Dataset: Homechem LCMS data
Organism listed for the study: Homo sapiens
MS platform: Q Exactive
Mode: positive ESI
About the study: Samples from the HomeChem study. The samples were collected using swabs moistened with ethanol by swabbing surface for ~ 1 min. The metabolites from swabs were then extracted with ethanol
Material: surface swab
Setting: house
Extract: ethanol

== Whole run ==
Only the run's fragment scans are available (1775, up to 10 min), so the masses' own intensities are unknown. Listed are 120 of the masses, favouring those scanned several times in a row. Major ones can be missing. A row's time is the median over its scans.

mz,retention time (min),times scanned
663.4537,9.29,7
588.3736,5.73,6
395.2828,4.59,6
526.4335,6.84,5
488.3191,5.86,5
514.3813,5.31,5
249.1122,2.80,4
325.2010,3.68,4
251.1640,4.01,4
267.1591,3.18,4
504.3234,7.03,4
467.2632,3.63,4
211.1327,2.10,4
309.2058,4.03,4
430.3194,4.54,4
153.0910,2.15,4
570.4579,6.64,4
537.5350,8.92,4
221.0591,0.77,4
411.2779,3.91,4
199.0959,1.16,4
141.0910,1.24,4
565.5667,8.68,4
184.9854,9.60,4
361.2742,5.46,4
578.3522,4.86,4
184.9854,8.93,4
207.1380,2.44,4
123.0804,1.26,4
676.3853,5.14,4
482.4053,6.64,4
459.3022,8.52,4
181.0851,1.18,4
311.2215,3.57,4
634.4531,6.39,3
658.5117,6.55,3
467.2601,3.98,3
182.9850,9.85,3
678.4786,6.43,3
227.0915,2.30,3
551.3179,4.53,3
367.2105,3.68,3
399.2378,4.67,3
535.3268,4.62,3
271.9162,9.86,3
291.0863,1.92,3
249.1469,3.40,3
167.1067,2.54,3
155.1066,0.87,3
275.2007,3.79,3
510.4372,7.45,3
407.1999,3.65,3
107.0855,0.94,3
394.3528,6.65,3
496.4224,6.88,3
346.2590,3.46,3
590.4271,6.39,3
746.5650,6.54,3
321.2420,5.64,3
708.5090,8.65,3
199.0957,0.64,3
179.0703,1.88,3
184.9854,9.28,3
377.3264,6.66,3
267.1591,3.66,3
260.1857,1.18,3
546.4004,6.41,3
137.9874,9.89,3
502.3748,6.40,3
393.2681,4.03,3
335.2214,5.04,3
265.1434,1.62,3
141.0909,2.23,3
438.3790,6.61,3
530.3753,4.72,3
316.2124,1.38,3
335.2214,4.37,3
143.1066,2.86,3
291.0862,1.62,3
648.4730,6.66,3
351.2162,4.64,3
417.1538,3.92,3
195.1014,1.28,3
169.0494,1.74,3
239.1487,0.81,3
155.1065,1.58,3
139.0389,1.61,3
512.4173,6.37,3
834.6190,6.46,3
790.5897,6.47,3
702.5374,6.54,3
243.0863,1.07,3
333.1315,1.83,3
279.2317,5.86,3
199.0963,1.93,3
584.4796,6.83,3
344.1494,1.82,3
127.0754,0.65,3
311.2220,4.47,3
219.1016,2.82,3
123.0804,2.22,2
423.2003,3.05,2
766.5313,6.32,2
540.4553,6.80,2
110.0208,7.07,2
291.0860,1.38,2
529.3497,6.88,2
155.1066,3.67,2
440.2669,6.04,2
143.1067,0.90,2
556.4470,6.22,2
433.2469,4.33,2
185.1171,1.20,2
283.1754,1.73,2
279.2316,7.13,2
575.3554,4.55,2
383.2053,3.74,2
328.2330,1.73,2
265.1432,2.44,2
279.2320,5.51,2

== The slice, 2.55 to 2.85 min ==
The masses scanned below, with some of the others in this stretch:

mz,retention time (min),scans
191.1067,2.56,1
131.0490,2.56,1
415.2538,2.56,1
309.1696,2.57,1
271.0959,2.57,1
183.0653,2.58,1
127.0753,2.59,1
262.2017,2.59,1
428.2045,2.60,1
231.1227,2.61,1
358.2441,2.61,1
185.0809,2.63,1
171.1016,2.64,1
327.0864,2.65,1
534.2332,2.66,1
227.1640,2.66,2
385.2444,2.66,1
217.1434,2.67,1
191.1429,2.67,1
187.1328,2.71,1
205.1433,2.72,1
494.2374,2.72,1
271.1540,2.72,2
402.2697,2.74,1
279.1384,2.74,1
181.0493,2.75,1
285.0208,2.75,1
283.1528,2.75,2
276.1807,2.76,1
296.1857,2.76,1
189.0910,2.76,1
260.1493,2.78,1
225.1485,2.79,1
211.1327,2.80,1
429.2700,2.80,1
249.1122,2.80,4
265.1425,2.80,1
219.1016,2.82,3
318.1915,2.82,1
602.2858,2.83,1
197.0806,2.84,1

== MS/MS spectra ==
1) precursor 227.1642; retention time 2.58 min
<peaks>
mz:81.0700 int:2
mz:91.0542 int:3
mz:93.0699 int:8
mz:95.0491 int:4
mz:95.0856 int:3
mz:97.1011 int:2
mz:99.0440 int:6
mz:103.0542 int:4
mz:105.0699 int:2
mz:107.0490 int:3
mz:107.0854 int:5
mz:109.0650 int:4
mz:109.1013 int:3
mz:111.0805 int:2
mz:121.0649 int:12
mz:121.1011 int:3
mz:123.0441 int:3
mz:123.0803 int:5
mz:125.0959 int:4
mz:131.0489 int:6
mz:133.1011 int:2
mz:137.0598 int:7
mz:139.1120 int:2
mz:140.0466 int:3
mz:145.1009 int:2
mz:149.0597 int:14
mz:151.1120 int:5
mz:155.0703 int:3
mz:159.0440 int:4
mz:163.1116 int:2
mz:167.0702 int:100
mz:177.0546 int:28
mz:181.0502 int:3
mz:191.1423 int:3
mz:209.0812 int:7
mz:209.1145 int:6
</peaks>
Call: Ion formula C13H23O3+; adduct and structure open. A better scan would help confirm this. Much of the strong signal is not assigned to this ion.

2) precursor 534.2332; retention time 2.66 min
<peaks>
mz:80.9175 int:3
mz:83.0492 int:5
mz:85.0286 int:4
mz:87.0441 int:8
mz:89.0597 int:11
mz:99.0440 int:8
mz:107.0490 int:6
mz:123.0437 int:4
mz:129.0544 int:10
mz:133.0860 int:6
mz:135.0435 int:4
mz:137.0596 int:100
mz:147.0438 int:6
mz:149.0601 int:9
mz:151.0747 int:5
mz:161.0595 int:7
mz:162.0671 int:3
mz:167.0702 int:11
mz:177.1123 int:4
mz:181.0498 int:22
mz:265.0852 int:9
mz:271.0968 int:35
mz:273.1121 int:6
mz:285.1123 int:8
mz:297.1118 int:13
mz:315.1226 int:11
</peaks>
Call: Ion C27H36NO10+, likely [M+NH4]+ of C27H32O10; structure open.
Fragment ions:
  315.1226 C18H19O5+
  297.1118 C18H17O4+
  285.1123 C17H17O4+
  273.1121 C16H17O4+
  271.0968 C16H15O4+
  265.0852 C17H13O3+
  181.0498 C9H9O4+
  167.0702 C9H11O3+
  161.0595 C10H9O2+
  151.0747 C9H11O2+
  149.0601 C9H9O2+
  147.0438 C9H7O2+
  137.0596 C8H9O2+
  135.0435 C8H7O2+
  133.0860 C6H13O3+
  129.0544 C6H9O3+
  123.0437 C7H7O2+
  107.0490 C7H7O+
  99.0440 C5H7O2+
  89.0597 C4H9O2+
  87.0441 C4H7O2+
  83.0492 C5H7O+
Structure candidates for C27H32O10 [M+NH4]+, most likely first:
  32% COc1cc(C(O)C(CO)Oc2ccc(C(O)C(CO)c3ccc(O)c(OC)c3)cc2OC)ccc1O
  6% COc1cc(C(O)C(CO)Oc2ccc(C(O)C(CO)Oc3ccccc3OC)cc2OC)ccc1O
  62% other

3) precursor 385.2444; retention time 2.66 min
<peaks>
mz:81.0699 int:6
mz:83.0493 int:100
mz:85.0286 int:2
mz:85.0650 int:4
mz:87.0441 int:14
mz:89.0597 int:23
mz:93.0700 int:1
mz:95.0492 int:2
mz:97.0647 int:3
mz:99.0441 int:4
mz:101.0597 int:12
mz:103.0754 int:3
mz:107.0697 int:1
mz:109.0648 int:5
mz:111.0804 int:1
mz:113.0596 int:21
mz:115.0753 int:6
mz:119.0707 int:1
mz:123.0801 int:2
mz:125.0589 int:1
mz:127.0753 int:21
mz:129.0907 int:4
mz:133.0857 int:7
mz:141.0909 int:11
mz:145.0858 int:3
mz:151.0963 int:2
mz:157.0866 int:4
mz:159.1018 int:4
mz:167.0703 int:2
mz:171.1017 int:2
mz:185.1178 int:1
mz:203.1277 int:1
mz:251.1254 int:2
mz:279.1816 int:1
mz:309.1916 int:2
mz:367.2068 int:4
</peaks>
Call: Ion C17H37O9+, likely [M+H]+ of C17H36O9; structure open.
Fragment ions:
  157.0866 C8H13O3+
  141.0909 C8H13O2+
  133.0857 C6H13O3+
  127.0753 C7H11O2+
  115.0753 C6H11O2+
  113.0596 C6H9O2+
  109.0648 C7H9O+
  101.0597 C5H9O2+
  89.0597 C4H9O2+
  87.0441 C4H7O2+
  85.0650 C5H9O+
  83.0493 C5H7O+
  81.0699 C6H9+

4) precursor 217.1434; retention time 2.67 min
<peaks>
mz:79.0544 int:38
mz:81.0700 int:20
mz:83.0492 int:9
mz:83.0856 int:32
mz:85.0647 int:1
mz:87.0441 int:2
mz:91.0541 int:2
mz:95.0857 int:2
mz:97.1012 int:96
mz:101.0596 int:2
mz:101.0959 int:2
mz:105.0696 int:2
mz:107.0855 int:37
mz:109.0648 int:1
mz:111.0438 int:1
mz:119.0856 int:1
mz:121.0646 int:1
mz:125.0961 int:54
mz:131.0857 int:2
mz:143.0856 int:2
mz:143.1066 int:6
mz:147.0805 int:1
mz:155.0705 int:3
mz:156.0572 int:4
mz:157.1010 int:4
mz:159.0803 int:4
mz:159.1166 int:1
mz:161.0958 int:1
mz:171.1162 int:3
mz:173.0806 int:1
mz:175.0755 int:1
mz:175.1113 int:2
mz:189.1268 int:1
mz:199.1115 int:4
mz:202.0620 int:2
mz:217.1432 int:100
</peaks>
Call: Tentatively the lipid MG 8:0;O (C11H22O5, [M+H-H2O]+).
Fragment ions:
  217.1432 precursor
  143.1066 C8H15O2+ (loss of C3H6O2)
  107.0855 C8H11+
  97.1012 C7H13+
  83.0856 C6H11+
  83.0492 C5H7O+
  81.0700 C6H9+
  79.0544 C6H7+

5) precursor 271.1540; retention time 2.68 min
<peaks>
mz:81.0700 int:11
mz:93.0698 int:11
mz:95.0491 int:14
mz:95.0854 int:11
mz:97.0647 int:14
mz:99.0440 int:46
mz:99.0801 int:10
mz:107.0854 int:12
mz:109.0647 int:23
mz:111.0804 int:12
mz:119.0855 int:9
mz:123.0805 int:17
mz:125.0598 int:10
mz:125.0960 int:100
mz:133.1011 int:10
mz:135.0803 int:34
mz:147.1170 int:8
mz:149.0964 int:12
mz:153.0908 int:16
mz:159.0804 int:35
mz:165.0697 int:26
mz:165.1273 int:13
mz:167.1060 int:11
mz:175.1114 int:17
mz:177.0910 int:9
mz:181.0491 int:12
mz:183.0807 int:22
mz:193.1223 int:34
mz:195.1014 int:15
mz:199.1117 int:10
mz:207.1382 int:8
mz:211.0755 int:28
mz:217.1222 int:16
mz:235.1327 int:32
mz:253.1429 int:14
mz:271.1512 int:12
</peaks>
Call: Ion C14H23O5+, likely [M+H]+ of C14H22O5; structure open.
Fragment ions:
  271.1512 precursor
  253.1429 C14H21O4+ (loss of H2O)
  235.1327 C14H19O3+ (loss of 2 H2O)
  217.1222 C14H17O2+ (loss of 3 H2O)
  207.1382 C13H19O2+ (loss of CH2O2 + H2O)
  199.1117 C14H15O+
  195.1014 C11H15O3+ (loss of C3H8O2)
  193.1223 C12H17O2+ (loss of C2H6O3)
  183.0807 C13H11O+
  177.0910 C11H13O2+
  175.1114 C12H15O+
  167.1060 C10H15O2+
  165.1273 C11H17O+
  159.0804 C11H11O+
  153.0908 C9H13O2+
  149.0964 C10H13O+
  147.1170 C11H15+
  133.1011 C10H13+
  125.0598 C7H9O2+
  119.0855 C9H11+
  111.0804 C7H11O+
  109.0647 C7H9O+
  107.0854 C8H11+
  99.0801 C6H11O+
  99.0440 C5H7O2+
  97.0647 C6H9O+
  95.0854 C7H11+
  95.0491 C6H7O+
  93.0698 C7H9+
  81.0700 C6H9+

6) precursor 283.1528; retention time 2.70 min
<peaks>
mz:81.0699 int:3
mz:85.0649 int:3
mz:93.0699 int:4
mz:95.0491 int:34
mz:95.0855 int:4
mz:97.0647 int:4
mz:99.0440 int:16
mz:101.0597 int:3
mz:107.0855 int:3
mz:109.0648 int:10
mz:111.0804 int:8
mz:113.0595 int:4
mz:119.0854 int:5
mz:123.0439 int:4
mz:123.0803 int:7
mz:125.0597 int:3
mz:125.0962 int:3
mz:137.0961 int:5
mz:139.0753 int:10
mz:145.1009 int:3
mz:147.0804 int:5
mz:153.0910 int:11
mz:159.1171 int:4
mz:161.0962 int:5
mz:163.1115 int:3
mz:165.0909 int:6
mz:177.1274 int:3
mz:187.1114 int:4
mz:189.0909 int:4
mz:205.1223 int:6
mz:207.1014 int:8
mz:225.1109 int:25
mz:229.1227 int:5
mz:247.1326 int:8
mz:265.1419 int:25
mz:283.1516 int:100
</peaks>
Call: Precursor loses H2O to 265.1419, 2 H2O to 247.1326. By mass alone: 159.1171 C12H15+, 145.1009 C11H13+, 137.0961 C9H13O+, 125.0597 C7H9O2+, 123.0439 C7H7O2+, 119.0854 C9H11+, 111.0804 C7H11O+, 109.0648 C7H9O+, 107.0855 C8H11+, 101.0597 C5H9O2+, 99.0440 C5H7O2+, 97.0647 C6H9O+, 95.0855 C7H11+, 95.0491 C6H7O+, 93.0699 C7H9+, 85.0649 C5H9O+, 81.0699 C6H9+.

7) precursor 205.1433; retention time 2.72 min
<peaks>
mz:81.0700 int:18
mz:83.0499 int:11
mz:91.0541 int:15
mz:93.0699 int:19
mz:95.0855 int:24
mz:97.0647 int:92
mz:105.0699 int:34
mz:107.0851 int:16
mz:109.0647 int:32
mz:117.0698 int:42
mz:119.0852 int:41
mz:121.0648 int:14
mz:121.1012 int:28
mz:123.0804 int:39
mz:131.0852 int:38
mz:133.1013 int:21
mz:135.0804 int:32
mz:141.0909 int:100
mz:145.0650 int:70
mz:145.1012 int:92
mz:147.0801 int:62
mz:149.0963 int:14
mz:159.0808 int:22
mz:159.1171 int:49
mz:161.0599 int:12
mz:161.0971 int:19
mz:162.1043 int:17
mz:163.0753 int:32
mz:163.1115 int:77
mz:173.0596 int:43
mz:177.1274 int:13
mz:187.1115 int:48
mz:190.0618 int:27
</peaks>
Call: Ion C10H21O4+, likely [M+H]+ of C10H20O4; structure open.

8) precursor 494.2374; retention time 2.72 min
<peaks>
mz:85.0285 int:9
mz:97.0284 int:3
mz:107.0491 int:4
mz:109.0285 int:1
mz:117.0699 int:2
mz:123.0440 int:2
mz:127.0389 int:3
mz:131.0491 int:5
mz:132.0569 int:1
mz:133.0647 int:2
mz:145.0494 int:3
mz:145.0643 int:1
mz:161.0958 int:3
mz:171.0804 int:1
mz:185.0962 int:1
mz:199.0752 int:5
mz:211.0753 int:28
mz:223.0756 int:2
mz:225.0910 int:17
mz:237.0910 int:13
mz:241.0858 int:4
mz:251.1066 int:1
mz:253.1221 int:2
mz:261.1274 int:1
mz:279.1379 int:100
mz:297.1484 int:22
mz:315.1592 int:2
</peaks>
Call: Ion C25H36NO9+, likely [M+NH4]+ of C25H32O9; structure open. Much of the strong signal is not assigned to this ion.

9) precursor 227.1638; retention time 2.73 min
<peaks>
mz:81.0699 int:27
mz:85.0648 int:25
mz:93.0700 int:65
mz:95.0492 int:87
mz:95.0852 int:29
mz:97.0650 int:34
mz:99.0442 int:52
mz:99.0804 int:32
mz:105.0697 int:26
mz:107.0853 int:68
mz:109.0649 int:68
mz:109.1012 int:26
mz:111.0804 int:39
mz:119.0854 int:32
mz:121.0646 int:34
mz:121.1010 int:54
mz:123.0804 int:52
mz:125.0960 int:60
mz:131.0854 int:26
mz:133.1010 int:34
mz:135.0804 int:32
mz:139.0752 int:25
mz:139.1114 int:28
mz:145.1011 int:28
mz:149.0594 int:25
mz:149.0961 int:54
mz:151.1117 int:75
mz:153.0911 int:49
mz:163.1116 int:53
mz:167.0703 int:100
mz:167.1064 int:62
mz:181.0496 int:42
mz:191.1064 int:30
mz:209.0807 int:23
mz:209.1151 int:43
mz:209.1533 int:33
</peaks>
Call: Ion C13H23O3+, likely [M+H]+ of C13H22O3; structure open.
Fragment ions:
  209.1533 C13H21O2+ (loss of H2O)
  167.1064 C10H15O2+ (loss of C3H8O)
  163.1116 C11H15O+
  153.0911 C9H13O2+ (loss of C4H10O)
  151.1117 C10H15O+ (loss of C3H8O2)
  149.0961 C10H13O+
  145.1011 C11H13+
  139.1114 C9H15O+ (loss of C4H8O2)
  139.0752 C8H11O2+ (loss of C5H12O)
  133.1010 C10H13+
  131.0854 C10H11+
  121.0646 C8H9O+
  119.0854 C9H11+
  111.0804 C7H11O+
  109.1012 C8H13+
  109.0649 C7H9O+
  107.0853 C8H11+
  105.0697 C8H9+
  99.0804 C6H11O+
  99.0442 C5H7O2+
  97.0650 C6H9O+
  95.0852 C7H11+
  95.0492 C6H7O+
  93.0700 C7H9+
  85.0648 C5H9O+
  81.0699 C6H9+
Structure candidates for C13H22O3 [M+H]+, most likely first:
  10% CC1=CC(O)CC(C)(C)C1(O)C=CC(C)O
  90% other

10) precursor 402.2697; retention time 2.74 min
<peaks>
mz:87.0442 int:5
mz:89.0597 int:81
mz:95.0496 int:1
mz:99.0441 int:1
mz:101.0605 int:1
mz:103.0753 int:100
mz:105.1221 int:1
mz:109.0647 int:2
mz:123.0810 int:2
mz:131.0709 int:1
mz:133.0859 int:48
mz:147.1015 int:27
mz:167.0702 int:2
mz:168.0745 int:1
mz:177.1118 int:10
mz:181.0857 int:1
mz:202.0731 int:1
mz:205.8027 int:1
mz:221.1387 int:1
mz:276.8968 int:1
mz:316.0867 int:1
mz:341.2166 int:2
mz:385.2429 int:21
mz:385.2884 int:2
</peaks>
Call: Elutes with scan 3, and together they fit one molecule, C17H36O9, as [M+H]+ there and [M+NH4]+ here. Likely COCCOCCOCCOCCOCCOCCOCCOCCO (C17H36O9, [M+NH4]+).
Fragment ions:
  385.2429 C17H37O9+ (loss of NH3)
  177.1118 C8H17O4+
  147.1015 C7H15O3+
  133.0859 C6H13O3+
  103.0753 C5H11O2+
  89.0597 C4H9O2+
  87.0442 C4H7O2+
Structure candidates for C17H36O9 [M+NH4]+, most likely first:
  76% COCCOCCOCCOCCOCCOCCOCCOCCO
  24% other

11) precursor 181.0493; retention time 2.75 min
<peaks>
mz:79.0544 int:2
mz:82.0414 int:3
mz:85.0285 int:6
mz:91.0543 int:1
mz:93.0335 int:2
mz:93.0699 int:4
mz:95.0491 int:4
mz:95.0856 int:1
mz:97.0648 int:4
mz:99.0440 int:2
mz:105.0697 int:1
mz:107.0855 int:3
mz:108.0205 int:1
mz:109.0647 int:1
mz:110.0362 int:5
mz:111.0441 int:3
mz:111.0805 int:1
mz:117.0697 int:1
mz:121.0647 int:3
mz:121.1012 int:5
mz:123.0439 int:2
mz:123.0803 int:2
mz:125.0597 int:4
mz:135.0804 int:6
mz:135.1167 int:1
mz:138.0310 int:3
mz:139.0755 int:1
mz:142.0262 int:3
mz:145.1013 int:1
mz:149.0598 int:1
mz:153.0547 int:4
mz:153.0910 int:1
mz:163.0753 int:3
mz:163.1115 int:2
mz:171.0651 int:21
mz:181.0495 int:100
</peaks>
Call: Ion formula C9H9O4+; adduct and structure open.
Fragment ions:
  181.0495 precursor
  153.0547 C8H9O3+ (loss of CO)
  142.0262 C6H6O4+•
  138.0310 C7H6O3+•
  125.0597 C7H9O2+ (loss of C2O2)
  123.0439 C7H7O2+ (loss of C2H2O2)
  111.0441 C6H7O2+ (loss of C3H2O2)
  110.0362 C6H6O2+•
  109.0647 C7H9O+ (loss of C2O3)
  99.0440 C5H7O2+ (loss of C4H2O2)
  97.0648 C6H9O+ (loss of C3O3)
  95.0491 C6H7O+ (loss of C3H2O3)
  93.0699 C7H9+ (loss of C2O4)
  93.0335 C6H5O+ (loss of C3H4O3)
  91.0543 C7H7+ (loss of C2H2O4)
  85.0285 C4H5O2+ (loss of C5H4O2)
  79.0544 C6H7+

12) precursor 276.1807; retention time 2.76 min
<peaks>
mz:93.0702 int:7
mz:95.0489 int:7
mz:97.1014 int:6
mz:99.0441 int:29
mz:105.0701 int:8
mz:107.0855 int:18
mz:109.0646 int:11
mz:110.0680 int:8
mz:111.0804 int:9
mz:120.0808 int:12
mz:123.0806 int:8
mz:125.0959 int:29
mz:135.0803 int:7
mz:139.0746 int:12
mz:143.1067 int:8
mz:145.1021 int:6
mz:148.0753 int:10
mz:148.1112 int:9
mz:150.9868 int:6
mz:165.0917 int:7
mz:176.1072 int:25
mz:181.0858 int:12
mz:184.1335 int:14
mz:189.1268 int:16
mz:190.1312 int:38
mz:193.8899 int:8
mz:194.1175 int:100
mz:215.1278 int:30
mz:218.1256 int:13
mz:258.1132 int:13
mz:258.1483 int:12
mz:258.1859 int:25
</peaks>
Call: Ion C13H26NO5+, likely [M+H]+ of C13H25NO5; structure open. A better scan would help confirm this.
Fragment ions:
  215.1278 C11H19O4+ (loss of C2H7NO)
  194.1175 C11H16NO2+
  184.1335 C10H18NO2+ (loss of C3H8O3)
  181.0858 C10H13O3+
  176.1072 C11H14NO+
  165.0917 C10H13O2+
  148.1112 C10H14N+
  148.0753 C9H10NO+
  145.1021 C11H13+
  143.1067 C8H15O2+
  139.0746 C8H11O2+
  120.0808 C8H10N+
  111.0804 C7H11O+
  109.0646 C7H9O+
  107.0855 C8H11+
  105.0701 C8H9+
  99.0441 C5H7O2+
  97.1014 C7H13+
  95.0489 C6H7O+
  93.0702 C7H9+

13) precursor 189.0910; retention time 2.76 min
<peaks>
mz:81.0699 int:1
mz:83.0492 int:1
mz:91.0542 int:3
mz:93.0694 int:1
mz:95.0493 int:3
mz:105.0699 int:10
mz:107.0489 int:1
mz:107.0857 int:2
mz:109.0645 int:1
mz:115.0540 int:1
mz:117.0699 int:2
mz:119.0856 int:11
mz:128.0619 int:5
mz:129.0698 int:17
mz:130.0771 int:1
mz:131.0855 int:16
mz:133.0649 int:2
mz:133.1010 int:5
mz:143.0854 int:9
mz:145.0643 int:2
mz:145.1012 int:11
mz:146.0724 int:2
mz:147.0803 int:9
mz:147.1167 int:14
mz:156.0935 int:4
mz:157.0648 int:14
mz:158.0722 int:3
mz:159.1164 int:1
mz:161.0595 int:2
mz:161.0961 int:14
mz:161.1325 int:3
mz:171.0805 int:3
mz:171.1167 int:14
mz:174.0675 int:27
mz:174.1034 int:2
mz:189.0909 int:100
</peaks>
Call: Ion formula C12H13O2+; adduct and structure open. A better scan would help confirm this.
Fragment ions:
  189.0909 precursor
  174.0675 C11H10O2+•
  171.0805 C12H11O+ (loss of H2O)
  161.0961 C11H13O+ (loss of CO)
  161.0595 C10H9O2+ (loss of C2H4)
  158.0722 C11H10O+•
  157.0648 C11H9O+ (loss of CH4O)
  147.0803 C10H11O+ (loss of C2H2O)
  145.1012 C11H13+ (loss of CO2)
  145.0643 C10H9O+ (loss of C2H4O)
  143.0854 C11H11+ (loss of CH2O2)
  133.1010 C10H13+ (loss of C2O2)
  133.0649 C9H9O+ (loss of C3H4O)
  131.0855 C10H11+ (loss of C2H2O2)
  129.0698 C10H9+ (loss of C2H4O2)
  128.0619 C10H8+•
  119.0856 C9H11+ (loss of C3H2O2)
  117.0699 C9H9+ (loss of C3H4O2)
  109.0645 C7H9O+ (loss of C5H4O)
  107.0857 C8H11+ (loss of C4H2O2)
  107.0489 C7H7O+ (loss of C5H6O)
  105.0699 C8H9+ (loss of C4H4O2)
  95.0493 C6H7O+ (loss of C6H6O)
  91.0542 C7H7+ (loss of C5H6O2)
  81.0699 C6H9+

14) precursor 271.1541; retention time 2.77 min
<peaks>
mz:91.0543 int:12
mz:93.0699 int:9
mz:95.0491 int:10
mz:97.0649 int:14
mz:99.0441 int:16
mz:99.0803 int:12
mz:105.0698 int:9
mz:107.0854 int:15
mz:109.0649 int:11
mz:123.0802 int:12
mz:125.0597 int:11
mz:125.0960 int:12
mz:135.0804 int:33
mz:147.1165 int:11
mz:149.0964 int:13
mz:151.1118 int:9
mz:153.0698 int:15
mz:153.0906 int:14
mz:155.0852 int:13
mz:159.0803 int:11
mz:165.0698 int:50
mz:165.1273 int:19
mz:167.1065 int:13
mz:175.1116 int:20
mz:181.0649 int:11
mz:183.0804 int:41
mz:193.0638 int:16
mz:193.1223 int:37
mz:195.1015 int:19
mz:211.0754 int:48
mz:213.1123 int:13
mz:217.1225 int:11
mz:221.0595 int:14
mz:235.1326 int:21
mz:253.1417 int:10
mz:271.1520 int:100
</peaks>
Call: Precursor loses 2 H2O to 235.1326, 3 H2O to 217.1225. By mass alone: 165.1273 C11H17O+, 151.1118 C10H15O+, 149.0964 C10H13O+, 147.1165 C11H15+, 125.0597 C7H9O2+, 109.0649 C7H9O+, 107.0854 C8H11+, 105.0698 C8H9+, 99.0803 C6H11O+, 99.0441 C5H7O2+, 97.0649 C6H9O+, 95.0491 C6H7O+, 93.0699 C7H9+, 91.0543 C7H7+. Commonly read as 91.0543 (benzyl or tropylium), though other structures fit.

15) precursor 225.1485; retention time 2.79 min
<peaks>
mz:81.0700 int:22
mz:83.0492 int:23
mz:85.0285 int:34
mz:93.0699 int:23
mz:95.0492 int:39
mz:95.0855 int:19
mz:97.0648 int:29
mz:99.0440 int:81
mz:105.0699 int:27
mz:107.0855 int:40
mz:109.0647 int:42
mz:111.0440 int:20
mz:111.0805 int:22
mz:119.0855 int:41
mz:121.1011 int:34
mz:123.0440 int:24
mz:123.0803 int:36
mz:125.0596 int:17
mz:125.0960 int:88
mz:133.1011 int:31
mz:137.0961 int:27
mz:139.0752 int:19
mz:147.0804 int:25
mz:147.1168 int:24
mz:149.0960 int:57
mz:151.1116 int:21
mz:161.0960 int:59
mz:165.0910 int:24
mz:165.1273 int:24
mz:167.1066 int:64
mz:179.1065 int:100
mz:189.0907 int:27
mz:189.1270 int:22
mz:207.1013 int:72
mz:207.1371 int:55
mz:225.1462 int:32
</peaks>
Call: Ion C13H21O3+, likely [M+H]+ of C13H20O3; structure open.
Fragment ions:
  225.1462 precursor
  207.1371 C13H19O2+ (loss of H2O)
  189.1270 C13H17O+ (loss of 2 H2O)
  179.1065 C11H15O2+ (loss of C2H6O)
  167.1066 C10H15O2+ (loss of C3H6O)
  165.1273 C11H17O+ (loss of C2H4O2)
  165.0910 C10H13O2+ (loss of C3H8O)
  161.0960 C11H13O+
  151.1116 C10H15O+ (loss of C3H6O2)
  149.0960 C10H13O+ (loss of C3H8O2)
  147.1168 C11H15+ (loss of C2H6O3)
  147.0804 C10H11O+
  139.0752 C8H11O2+ (loss of C5H10O)
  137.0961 C9H13O+ (loss of C4H8O2)
  133.1011 C10H13+ (loss of C3H8O3)
  125.0596 C7H9O2+
  123.0440 C7H7O2+
  119.0855 C9H11+
  111.0805 C7H11O+
  111.0440 C6H7O2+
  109.0647 C7H9O+
  107.0855 C8H11+
  105.0699 C8H9+
  99.0440 C5H7O2+
  97.0648 C6H9O+
  95.0855 C7H11+
  95.0492 C6H7O+
  93.0699 C7H9+
  85.0285 C4H5O2+
  83.0492 C5H7O+
  81.0700 C6H9+

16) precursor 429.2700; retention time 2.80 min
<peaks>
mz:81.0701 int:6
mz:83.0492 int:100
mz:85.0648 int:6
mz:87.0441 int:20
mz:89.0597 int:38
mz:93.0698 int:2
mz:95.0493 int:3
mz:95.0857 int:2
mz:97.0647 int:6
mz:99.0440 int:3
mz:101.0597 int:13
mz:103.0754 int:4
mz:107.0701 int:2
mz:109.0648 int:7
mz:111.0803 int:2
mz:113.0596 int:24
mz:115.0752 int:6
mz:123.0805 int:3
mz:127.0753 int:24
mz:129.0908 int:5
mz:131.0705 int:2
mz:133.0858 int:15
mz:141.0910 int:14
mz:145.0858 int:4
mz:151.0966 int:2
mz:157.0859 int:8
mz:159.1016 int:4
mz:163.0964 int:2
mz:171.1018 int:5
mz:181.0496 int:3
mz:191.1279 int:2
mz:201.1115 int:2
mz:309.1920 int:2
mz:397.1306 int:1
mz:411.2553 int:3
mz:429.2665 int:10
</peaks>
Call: Ion C19H41O10+, likely [M+H]+ of C19H40O10; structure open.
Fragment ions:
  429.2665 precursor
  171.1018 C9H15O3+
  157.0859 C8H13O3+
  145.0858 C7H13O3+
  141.0910 C8H13O2+
  133.0858 C6H13O3+
  129.0908 C7H13O2+
  127.0753 C7H11O2+
  115.0752 C6H11O2+
  113.0596 C6H9O2+
  109.0648 C7H9O+
  103.0754 C5H11O2+
  101.0597 C5H9O2+
  97.0647 C6H9O+
  89.0597 C4H9O2+
  87.0441 C4H7O2+
  85.0648 C5H9O+
  83.0492 C5H7O+
  81.0701 C6H9+

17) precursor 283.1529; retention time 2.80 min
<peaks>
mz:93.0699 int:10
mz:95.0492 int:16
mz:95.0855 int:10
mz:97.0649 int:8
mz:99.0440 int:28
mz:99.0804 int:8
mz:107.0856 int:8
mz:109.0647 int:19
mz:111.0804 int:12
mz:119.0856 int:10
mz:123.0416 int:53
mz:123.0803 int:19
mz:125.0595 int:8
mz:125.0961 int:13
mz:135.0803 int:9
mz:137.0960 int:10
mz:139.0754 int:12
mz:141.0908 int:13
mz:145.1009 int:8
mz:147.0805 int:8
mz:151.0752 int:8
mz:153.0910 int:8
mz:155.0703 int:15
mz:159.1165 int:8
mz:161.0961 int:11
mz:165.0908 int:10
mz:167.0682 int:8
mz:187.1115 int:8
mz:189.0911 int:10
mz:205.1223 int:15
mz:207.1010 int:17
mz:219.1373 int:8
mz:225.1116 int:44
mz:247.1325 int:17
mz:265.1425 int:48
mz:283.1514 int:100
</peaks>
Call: Precursor loses H2O to 265.1425, 2 H2O to 247.1325, CH2O2 + H2O to 219.1373, C6H10O4 to 137.0960. By mass alone: 159.1165 C12H15+, 155.0703 C8H11O3+, 145.1009 C11H13+, 141.0908 C8H13O2+, 137.0960 C9H13O+, 119.0856 C9H11+, 111.0804 C7H11O+, 109.0647 C7H9O+, 107.0856 C8H11+, 99.0804 C6H11O+, 99.0440 C5H7O2+, 97.0649 C6H9O+, 95.0855 C7H11+, 95.0492 C6H7O+, 93.0699 C7H9+.

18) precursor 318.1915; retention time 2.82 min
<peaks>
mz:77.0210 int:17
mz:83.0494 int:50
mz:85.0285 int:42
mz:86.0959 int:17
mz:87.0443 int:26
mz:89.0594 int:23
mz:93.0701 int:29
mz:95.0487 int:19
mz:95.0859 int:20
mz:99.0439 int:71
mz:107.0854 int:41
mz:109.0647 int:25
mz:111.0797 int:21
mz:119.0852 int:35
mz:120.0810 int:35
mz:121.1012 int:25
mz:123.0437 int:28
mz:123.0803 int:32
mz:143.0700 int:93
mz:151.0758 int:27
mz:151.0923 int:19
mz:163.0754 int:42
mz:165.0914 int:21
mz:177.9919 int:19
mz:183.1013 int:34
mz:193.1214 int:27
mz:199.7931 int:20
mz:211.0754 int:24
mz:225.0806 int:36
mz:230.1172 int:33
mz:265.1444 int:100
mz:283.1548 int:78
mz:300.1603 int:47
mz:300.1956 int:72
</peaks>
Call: Ion formula probably C15H28NO6+. A better scan would help confirm this.
Fragment ions:
  283.1548 C15H23O5+ (loss of H2O + NH3)
  265.1444 C15H21O4+ (loss of 2 H2O + NH3)
  230.1172 C14H16NO2+
  193.1214 C12H17O2+
  183.1013 C10H15O3+
  165.0914 C10H13O2+
  163.0754 C10H11O2+
  151.0758 C9H11O2+
  143.0700 C7H11O3+
  123.0437 C7H7O2+
  120.0810 C8H10N+
  119.0852 C9H11+
  111.0797 C7H11O+
  109.0647 C7H9O+
  107.0854 C8H11+
  99.0439 C5H7O2+
  95.0859 C7H11+
  95.0487 C6H7O+
  93.0701 C7H9+
  89.0594 C4H9O2+
  87.0443 C4H7O2+
  86.0959 C5H12N+
  85.0285 C4H5O2+
  83.0494 C5H7O+

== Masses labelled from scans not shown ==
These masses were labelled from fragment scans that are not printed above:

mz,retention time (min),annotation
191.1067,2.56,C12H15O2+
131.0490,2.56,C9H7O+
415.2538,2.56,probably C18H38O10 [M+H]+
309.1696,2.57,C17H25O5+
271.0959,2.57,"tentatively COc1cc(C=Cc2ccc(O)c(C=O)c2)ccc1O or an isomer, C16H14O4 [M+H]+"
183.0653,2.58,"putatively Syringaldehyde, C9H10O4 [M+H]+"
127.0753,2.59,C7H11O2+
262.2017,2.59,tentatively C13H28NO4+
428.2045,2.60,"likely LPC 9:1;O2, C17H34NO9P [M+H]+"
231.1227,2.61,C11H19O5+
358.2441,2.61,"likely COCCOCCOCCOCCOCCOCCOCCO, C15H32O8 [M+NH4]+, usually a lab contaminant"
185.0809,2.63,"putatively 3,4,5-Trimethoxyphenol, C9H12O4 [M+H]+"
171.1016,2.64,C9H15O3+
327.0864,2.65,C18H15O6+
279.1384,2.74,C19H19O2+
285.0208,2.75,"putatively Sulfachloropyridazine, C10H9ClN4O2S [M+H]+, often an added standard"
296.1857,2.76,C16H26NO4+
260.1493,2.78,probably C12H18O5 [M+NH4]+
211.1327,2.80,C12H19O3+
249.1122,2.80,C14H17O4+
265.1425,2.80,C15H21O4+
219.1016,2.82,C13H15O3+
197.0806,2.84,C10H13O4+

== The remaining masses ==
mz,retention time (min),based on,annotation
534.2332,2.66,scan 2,probably C27H32O10 [M+NH4]+
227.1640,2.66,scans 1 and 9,probably C13H22O3 [M+H]+
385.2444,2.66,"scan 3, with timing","probably [M+H]+ of the molecule that gives 402.2697 (likely COCCOCCOCCOCCOCCOCCOCCOCCO), usually a lab contaminant"
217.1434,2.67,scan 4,"tentatively MG 8:0;O, C11H22O5 [M+H-H2O]+"
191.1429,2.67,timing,probably [M+H-2H2O]+ of the molecule that gives 227.1640 (C13H22O3)
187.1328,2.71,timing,probably [M+H-H2O]+ of the molecule that gives 205.1433 (C10H20O4)
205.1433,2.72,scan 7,probably C10H20O4 [M+H]+
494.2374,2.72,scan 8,probably C25H32O9 [M+NH4]+ (the spectrum may be mixed)
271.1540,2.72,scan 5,probably C14H22O5 [M+H]+
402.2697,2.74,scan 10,"likely COCCOCCOCCOCCOCCOCCOCCOCCO, C17H36O9 [M+NH4]+, usually a lab contaminant"
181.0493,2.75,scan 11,C9H9O4+
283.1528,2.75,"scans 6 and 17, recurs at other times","unlabelled (perhaps background, or a peak's tail)"
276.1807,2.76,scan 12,probably C13H25NO5 [M+H]+
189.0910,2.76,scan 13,probably C12H13O2+
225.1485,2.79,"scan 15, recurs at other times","probably C13H20O3 [M+H]+ (perhaps background, or a peak's tail)"
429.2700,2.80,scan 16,probably C19H40O10 [M+H]+
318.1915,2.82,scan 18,tentatively C15H28NO6+
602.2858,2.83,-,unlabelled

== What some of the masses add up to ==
- At 2.66 min, 2 masses probably come from one molecule, C13H22O3: 227.1640 [M+H]+ and 191.1429 [M+H-2H2O]+.
- At 2.72 min, 2 masses probably come from one molecule, C10H20O4: 205.1433 [M+H]+ and 187.1328 [M+H-H2O]+.
- At 2.74 min, 2 masses probably come from one molecule, likely COCCOCCOCCOCCOCCOCCOCCOCCO (C17H36O9), usually a lab contaminant: 402.2697 [M+NH4]+ and 385.2444 [M+H]+.